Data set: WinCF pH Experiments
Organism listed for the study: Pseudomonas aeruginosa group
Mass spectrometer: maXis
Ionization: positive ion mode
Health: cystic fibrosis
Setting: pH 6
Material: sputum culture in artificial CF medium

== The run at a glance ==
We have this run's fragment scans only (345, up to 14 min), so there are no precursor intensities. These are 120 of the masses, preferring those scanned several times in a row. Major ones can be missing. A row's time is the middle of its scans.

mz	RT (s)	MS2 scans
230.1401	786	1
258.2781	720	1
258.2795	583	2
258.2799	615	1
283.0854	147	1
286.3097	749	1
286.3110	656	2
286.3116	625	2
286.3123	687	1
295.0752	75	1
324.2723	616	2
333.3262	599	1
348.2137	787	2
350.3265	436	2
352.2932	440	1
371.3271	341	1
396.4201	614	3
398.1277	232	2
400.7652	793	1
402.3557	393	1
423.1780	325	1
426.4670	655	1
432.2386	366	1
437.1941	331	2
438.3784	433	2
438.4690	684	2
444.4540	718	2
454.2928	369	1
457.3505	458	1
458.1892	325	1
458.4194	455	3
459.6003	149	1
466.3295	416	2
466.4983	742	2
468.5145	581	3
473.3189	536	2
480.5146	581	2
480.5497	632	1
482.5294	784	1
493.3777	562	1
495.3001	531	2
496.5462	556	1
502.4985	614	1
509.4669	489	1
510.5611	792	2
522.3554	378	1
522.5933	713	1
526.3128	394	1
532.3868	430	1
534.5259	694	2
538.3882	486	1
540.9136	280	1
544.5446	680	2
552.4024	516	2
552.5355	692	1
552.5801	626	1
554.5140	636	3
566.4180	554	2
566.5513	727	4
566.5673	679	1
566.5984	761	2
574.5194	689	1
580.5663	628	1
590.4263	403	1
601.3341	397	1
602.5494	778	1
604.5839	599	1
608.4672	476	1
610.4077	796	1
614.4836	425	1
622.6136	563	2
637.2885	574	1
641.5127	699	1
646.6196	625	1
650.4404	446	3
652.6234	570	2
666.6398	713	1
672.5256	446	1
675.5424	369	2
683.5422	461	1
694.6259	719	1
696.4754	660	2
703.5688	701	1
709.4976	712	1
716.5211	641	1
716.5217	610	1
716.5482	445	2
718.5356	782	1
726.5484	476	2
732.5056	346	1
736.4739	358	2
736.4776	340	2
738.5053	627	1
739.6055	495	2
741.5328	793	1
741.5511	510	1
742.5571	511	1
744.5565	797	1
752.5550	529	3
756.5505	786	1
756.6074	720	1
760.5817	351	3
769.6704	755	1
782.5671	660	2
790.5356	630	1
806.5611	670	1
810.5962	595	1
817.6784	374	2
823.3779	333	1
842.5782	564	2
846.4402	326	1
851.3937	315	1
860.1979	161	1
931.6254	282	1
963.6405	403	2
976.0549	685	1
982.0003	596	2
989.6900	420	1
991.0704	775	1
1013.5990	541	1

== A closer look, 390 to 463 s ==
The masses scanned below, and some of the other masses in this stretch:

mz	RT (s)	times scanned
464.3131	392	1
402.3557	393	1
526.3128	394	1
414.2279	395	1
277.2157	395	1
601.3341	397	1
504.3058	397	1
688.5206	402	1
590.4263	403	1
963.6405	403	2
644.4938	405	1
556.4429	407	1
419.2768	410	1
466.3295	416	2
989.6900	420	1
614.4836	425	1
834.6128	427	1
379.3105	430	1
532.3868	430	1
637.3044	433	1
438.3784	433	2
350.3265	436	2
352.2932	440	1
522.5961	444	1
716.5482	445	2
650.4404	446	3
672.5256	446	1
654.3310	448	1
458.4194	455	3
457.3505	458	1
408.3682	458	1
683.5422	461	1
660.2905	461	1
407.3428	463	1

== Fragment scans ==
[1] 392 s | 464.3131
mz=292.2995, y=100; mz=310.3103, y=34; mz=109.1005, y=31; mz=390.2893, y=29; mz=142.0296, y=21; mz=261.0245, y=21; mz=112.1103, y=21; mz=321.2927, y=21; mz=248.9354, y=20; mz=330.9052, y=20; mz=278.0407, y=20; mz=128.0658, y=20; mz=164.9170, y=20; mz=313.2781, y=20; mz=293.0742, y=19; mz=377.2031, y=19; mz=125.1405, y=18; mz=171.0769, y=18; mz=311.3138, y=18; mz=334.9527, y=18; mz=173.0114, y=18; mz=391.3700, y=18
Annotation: The ion is C23H47NO6P+. A better scan would help confirm this.

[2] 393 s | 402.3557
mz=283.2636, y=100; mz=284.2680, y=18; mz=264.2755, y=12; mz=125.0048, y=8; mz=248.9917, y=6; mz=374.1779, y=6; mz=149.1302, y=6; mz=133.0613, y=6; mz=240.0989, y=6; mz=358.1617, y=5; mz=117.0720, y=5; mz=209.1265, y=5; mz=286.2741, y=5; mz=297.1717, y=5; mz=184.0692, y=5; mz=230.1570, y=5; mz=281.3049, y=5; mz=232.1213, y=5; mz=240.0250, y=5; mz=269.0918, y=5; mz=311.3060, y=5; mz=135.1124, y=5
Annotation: Best ion formula, uncertain: C23H48NO4+. A better scan would help confirm this.
Fragment ions:
- 283.2636: C18H35O2+

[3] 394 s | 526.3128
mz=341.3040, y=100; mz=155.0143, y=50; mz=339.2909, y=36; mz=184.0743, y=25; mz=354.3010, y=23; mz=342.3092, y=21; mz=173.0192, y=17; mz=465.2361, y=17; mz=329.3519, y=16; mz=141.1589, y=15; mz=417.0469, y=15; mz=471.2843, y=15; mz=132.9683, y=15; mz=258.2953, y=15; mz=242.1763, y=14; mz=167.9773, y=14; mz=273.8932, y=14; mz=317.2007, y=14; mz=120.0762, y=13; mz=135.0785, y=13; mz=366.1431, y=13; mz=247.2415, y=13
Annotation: A weak lead: LPS 18:0, C24H48NO9P, [M+H]+.

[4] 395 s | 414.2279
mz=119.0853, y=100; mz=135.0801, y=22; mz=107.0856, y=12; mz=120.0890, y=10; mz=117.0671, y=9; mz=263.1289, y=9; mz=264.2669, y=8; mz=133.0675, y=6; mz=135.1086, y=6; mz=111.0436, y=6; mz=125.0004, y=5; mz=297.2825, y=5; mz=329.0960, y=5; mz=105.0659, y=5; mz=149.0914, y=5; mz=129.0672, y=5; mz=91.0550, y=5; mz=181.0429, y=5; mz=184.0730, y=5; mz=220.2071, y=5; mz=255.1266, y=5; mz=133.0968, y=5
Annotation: The ion is C24H32NO5+. A better scan would help confirm this.
Fragment ions:
- 91.0550: C7H7+
- 107.0856: C8H11+
- 111.0436: C6H7O2+
- 119.0853: C9H11+
- 135.0801: C9H11O+
- 220.2071: C15H26N+
- 263.1289: C15H19O4+

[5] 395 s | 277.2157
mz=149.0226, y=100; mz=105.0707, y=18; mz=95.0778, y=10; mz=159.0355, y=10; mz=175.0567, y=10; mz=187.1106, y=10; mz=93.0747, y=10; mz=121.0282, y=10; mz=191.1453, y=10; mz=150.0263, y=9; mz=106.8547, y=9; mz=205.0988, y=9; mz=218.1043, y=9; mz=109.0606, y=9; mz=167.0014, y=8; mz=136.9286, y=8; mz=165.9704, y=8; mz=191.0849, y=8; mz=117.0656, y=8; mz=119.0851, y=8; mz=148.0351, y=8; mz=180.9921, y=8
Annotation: Best ion formula, uncertain: C18H29O2+. A better scan would help confirm this. Some main peaks are unassigned, so the spectrum may be mixed.

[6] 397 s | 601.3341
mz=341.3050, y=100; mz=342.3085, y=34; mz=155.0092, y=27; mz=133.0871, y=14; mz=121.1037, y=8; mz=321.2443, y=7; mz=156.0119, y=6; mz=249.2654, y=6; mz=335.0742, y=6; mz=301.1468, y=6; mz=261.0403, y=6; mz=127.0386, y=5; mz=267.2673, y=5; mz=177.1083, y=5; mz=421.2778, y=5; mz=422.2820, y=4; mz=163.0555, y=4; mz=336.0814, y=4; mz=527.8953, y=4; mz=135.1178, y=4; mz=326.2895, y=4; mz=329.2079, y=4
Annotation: Probably LPI 18:0, C27H53O12P, as [M+H]+.
Fragment ions:
- 127.0386: C6H7O3+
- 155.0092: C3H8O5P+
- 261.0403: C13H9O6+
- 267.2673: C18H35O+
- 335.0742: C9H20O11P+
- 341.3050: C21H41O3+
- 421.2778: C21H41O8+

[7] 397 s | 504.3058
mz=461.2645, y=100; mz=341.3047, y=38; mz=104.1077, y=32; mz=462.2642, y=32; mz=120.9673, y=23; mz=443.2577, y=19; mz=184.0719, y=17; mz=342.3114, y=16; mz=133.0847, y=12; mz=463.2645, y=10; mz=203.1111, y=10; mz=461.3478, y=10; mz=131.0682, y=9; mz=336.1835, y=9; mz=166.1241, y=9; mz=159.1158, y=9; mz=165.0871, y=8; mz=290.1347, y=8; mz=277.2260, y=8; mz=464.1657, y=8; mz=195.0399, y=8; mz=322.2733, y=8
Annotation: Probably LPE 18:0, C23H48NO7P, as [M+Na]+.
Fragment ions:
- 104.1077: C5H14NO+
- 159.1158: C12H15+
- 195.0399: C4H13NaO5P+
- 290.1347: C9H25NO7P+
- 341.3047: C21H41O3+
- 461.2645: C21H43NaO7P+

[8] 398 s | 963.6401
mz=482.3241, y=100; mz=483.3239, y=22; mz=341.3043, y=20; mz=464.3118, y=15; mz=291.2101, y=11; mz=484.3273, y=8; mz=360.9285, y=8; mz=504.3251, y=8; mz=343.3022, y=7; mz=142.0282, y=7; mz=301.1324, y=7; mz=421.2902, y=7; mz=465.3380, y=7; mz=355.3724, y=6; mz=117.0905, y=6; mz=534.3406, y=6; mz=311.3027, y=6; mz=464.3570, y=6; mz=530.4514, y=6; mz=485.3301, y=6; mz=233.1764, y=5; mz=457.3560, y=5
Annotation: Best ion formula, uncertain: C46H97N2O14P2+. A better scan would help confirm this.
Fragment ions:
- 117.0905: C6H13O2+
- 341.3043: C21H41O3+
- 464.3118: C23H47NO6P+
- 534.3406: C23H53NO10P+

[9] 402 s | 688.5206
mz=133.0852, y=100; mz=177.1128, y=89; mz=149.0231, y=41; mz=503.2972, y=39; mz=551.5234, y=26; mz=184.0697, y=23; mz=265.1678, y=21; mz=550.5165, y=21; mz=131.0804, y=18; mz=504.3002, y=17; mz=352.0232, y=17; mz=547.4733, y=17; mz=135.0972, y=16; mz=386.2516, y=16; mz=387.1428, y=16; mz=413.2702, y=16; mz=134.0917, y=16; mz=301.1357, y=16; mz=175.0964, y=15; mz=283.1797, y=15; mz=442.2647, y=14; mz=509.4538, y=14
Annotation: Best ion formula, uncertain: C34H74NO12+. A better scan would help confirm this.
Fragment ions:
- 133.0852: C6H13O3+
- 149.0231: C8H5O3+
- 175.0964: C8H15O4+
- 177.1128: C8H17O4+
- 265.1678: C15H23NO3+•
- 509.4538: C32H61O4+

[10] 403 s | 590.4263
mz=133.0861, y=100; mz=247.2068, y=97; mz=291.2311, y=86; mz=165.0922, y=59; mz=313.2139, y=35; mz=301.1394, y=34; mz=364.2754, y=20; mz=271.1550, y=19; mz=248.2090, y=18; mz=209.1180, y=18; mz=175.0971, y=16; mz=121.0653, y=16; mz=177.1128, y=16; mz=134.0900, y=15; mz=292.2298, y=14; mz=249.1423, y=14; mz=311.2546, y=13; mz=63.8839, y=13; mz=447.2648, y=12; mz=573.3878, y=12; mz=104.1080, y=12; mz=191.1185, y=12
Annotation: Likely formula C31H56O9 ([M+NH4]+, ion C31H60NO9+). Likely class: Phenol ethers.
Fragment ions:
- 121.0653: C8H9O+
- 175.0971: C8H15O4+
- 209.1180: C12H17O3+
- 247.2068: C17H27O+
- 271.1550: C14H23O5+
- 291.2311: C19H31O2+
- 313.2139: C21H29O2+
Chance of each structure for C31H56O9 [M+NH4]+:
- CCCCCCCCCc1ccc(OCCOCCOCCOCCOCCOCCOCCOCCO)cc1 44%
- CC(C)CCCCCCc1cccc(OCCOCCOCCOCCOCCOCCOCCOCCO)c1 6%
- CCCCCCCCCc1ccccc1OCCOCCOCCOCCOCCOCCOCCOCCO 5%
- none of these 45%

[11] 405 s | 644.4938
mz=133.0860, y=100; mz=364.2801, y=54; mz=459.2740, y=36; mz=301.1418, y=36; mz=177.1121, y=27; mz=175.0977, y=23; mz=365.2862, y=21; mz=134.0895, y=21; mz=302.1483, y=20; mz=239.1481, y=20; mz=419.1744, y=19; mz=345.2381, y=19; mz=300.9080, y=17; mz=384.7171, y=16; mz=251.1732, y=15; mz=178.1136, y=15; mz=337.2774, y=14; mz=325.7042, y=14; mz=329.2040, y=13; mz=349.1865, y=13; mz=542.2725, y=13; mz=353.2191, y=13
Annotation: Likely formula C32H66O11 ([M+NH4]+, ion C32H70NO11+).

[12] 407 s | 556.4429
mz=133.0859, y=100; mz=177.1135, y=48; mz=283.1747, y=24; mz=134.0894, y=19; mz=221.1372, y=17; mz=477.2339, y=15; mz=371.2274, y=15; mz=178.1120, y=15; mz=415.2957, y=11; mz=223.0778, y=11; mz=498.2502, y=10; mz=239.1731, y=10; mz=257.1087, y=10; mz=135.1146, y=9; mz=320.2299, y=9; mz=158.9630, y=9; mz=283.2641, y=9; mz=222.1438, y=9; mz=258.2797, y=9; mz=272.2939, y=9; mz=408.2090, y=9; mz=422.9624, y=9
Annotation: Best ion formula, uncertain: C28H62NO9+. Likely class: Organooxygen compounds.
Fragment ions:
- 133.0859: C6H13O3+
- 177.1135: C11H15NO+•
- 221.1372: C10H21O5+
- 258.2797: C16H36NO+
- 272.2939: C17H38NO+
- 283.1747: C12H27O7+
- 283.2641: C18H35O2+
- 371.2274: C16H35O9+

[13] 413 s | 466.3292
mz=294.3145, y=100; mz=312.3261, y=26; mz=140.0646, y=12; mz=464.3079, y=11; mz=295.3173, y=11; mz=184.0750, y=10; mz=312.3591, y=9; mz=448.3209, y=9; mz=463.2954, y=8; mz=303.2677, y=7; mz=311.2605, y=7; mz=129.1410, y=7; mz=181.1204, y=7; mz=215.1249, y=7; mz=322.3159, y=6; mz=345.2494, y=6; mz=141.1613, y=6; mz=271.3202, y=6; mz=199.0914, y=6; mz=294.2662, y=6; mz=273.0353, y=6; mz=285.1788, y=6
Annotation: Probably LPE O-18:1, C23H48NO6P, as [M+H]+.
Fragment ions:
- 294.3145: C20H40N+
- 303.2677: C21H35O+
- 312.3261: C20H42NO+
- 448.3209: C23H47NO5P+

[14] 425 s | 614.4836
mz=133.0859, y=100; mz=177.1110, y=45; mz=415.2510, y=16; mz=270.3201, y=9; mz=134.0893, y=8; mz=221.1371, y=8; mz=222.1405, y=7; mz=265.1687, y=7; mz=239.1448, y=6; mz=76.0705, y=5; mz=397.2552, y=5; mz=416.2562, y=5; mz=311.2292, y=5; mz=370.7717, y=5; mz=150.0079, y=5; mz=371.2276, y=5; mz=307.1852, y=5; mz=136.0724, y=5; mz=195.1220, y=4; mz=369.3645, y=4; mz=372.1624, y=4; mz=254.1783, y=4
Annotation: Likely formula C31H64O10 ([M+NH4]+, ion C31H68NO10+). Likely class: Organooxygen compounds.
Fragment ions:
- 133.0859: C6H13O3+
- 177.1110: C8H17O4+
- 195.1220: C8H19O5+
- 221.1371: C10H21O5+
- 371.2276: C16H35O9+
- 415.2510: C18H39O10+
Chance of each structure for C31H64O10 [M+NH4]+:
- CCCCCCCCCCCCCOCCOCCOCCOCCOCCOCCOCCOCCOCCO 20%
- CC(C)CCCCCCCCCCOCCOCCOCCOCCOCCOCCOCCOCCOCCO 4%
- none of these 76%

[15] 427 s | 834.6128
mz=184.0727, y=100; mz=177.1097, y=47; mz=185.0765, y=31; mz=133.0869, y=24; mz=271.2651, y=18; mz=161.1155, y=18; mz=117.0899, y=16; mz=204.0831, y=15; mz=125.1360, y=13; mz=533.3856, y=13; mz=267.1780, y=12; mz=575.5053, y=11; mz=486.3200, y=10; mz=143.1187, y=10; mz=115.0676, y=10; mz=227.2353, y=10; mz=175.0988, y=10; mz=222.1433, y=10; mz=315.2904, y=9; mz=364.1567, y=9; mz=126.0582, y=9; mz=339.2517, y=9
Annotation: Best ion formula, uncertain: C47H90KNO6P+. This ion alone may not settle the call.

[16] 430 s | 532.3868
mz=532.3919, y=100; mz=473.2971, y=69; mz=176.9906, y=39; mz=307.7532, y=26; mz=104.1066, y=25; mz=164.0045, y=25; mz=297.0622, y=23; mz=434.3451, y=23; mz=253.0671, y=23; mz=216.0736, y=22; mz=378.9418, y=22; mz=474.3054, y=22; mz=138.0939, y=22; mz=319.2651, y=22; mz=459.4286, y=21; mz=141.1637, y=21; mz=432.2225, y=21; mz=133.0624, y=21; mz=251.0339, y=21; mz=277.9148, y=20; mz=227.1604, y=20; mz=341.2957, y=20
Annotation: By mass alone: 141.1637 C10H21+, 104.1066 C5H14NO+. Often a marker: 104.1066 (choline); isomers are possible.

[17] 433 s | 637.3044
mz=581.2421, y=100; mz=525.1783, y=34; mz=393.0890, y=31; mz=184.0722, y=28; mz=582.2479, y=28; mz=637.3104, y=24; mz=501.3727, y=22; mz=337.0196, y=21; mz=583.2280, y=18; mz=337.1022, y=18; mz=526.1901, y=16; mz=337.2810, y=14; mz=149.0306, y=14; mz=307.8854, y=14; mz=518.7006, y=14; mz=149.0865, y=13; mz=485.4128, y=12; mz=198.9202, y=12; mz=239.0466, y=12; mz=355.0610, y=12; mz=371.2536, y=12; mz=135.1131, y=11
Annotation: Mass differences fit C4H8 to 581.2421.

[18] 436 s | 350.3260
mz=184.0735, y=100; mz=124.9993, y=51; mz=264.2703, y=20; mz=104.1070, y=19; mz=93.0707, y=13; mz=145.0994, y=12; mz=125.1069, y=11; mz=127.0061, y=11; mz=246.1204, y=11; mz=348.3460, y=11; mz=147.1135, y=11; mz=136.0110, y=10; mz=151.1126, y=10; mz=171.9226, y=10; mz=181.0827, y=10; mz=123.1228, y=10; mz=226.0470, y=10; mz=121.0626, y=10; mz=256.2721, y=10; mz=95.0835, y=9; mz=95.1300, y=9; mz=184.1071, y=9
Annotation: By mass alone: 125.1069 C7H13N2+, 104.1070 C5H14NO+, 93.0707 C7H9+. Often a marker: 104.1070 (choline); isomers are possible.

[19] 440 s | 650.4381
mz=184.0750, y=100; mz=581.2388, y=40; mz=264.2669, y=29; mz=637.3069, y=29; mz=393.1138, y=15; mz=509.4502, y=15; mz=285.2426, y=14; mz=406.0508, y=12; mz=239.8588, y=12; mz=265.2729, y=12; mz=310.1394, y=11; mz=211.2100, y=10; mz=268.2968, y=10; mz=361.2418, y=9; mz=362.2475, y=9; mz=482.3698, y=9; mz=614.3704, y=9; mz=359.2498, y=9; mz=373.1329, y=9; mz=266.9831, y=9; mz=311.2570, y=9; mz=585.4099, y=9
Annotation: Probably PC 25:1;O, C33H64NO9P, as [M+H]+.
Fragment ions:
- 184.0750: C12H10NO+
- 264.2669: C18H34N+
- 285.2426: C17H33O3+
- 310.1394: C12H25NO6P+
- 311.2570: C19H35O3+
- 362.2475: C18H37NO4P+
- 585.4099: C29H62O9P+

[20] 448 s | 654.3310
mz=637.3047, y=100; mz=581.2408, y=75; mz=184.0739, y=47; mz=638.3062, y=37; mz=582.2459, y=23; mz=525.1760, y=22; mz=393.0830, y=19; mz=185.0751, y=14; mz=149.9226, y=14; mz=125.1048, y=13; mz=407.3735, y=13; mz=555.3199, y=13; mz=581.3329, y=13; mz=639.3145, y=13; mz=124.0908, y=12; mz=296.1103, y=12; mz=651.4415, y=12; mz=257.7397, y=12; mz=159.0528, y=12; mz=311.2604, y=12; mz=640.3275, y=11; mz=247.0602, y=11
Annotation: Best ion formula, uncertain: C33H54NO8P2+. This spectrum alone may not be enough to confirm it.
Fragment ions:
- 184.0739: C5H15NO4P+
- 247.0602: C13H11O5+
- 525.1760: C25H35O8P2+
- 555.3199: C33H48O5P+
- 581.2408: C29H43O8P2+
- 637.3047: C33H51O8P2+

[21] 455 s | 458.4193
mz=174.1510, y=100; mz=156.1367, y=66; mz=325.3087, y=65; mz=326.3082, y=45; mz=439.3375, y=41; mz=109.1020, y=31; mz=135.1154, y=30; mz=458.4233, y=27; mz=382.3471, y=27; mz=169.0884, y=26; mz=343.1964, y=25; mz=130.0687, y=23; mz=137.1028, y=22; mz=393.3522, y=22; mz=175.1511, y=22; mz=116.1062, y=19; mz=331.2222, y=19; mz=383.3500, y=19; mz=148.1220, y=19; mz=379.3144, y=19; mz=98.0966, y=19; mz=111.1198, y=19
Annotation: Best ion formula, uncertain: C27H56NO4+. A better scan would help confirm this.

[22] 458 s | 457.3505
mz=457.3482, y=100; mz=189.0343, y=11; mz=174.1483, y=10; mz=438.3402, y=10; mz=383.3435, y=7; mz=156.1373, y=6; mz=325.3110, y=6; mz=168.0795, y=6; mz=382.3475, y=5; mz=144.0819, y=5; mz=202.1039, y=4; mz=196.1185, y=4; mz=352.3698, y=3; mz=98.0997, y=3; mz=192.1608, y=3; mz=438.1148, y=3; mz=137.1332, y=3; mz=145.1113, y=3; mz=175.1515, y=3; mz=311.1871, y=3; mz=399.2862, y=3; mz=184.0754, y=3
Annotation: By mass alone: 137.1332 C10H17+.

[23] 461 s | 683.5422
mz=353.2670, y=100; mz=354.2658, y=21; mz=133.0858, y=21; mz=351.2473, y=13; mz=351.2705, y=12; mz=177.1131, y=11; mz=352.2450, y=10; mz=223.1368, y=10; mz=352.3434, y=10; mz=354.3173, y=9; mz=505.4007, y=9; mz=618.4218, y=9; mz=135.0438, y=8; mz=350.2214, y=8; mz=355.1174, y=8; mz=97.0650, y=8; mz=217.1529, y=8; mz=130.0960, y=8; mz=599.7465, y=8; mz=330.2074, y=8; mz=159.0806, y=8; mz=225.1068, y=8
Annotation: The ion is C38H76NaO8+. A better scan would help confirm this.
Fragment ions:
- 97.0650: C6H9O+
- 135.0438: C8H7O2+
- 159.0806: C11H11O+

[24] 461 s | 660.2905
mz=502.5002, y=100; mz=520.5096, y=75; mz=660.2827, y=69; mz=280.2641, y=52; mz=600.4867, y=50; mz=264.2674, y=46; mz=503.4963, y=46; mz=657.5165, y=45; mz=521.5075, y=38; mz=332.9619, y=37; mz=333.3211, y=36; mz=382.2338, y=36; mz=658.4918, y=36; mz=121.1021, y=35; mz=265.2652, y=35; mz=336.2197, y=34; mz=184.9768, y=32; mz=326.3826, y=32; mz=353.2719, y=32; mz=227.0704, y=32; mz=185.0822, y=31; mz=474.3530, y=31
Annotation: Best ion formula, uncertain: C38H43N3NaO4S+. A better scan would help confirm this.

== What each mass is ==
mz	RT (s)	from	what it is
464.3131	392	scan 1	probably C23H47NO6P+
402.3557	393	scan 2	tentatively C23H48NO4+
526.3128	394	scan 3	tentatively LPS 18:0, C24H48NO9P [M+H]+
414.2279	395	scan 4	probably C24H32NO5+
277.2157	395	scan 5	tentatively C18H29O2+ (the spectrum may be mixed)
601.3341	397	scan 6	likely LPI 18:0, C27H53O12P [M+H]+
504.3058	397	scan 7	likely LPE 18:0, C23H48NO7P [M+Na]+
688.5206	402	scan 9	tentatively C34H74NO12+
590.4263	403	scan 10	probably C31H56O9 [M+NH4]+
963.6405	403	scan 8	tentatively C46H97N2O14P2+
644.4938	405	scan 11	probably C32H66O11 [M+NH4]+
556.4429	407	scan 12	tentatively C28H62NO9+
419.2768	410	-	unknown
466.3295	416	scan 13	likely LPE O-18:1, C23H48NO6P [M+H]+
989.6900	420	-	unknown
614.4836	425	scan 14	probably C31H64O10 [M+NH4]+
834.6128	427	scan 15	tentatively C47H90KNO6P+
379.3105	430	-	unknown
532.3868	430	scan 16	unknown
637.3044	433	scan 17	unknown
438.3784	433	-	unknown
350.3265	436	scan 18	unknown
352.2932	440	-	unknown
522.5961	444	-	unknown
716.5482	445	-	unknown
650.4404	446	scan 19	likely PC 25:1;O, C33H64NO9P [M+H]+
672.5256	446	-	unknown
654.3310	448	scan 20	tentatively C33H54NO8P2+
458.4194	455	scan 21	tentatively C27H56NO4+
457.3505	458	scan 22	unknown
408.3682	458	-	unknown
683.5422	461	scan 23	probably C38H76NaO8+
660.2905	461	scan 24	tentatively C38H43N3NaO4S+
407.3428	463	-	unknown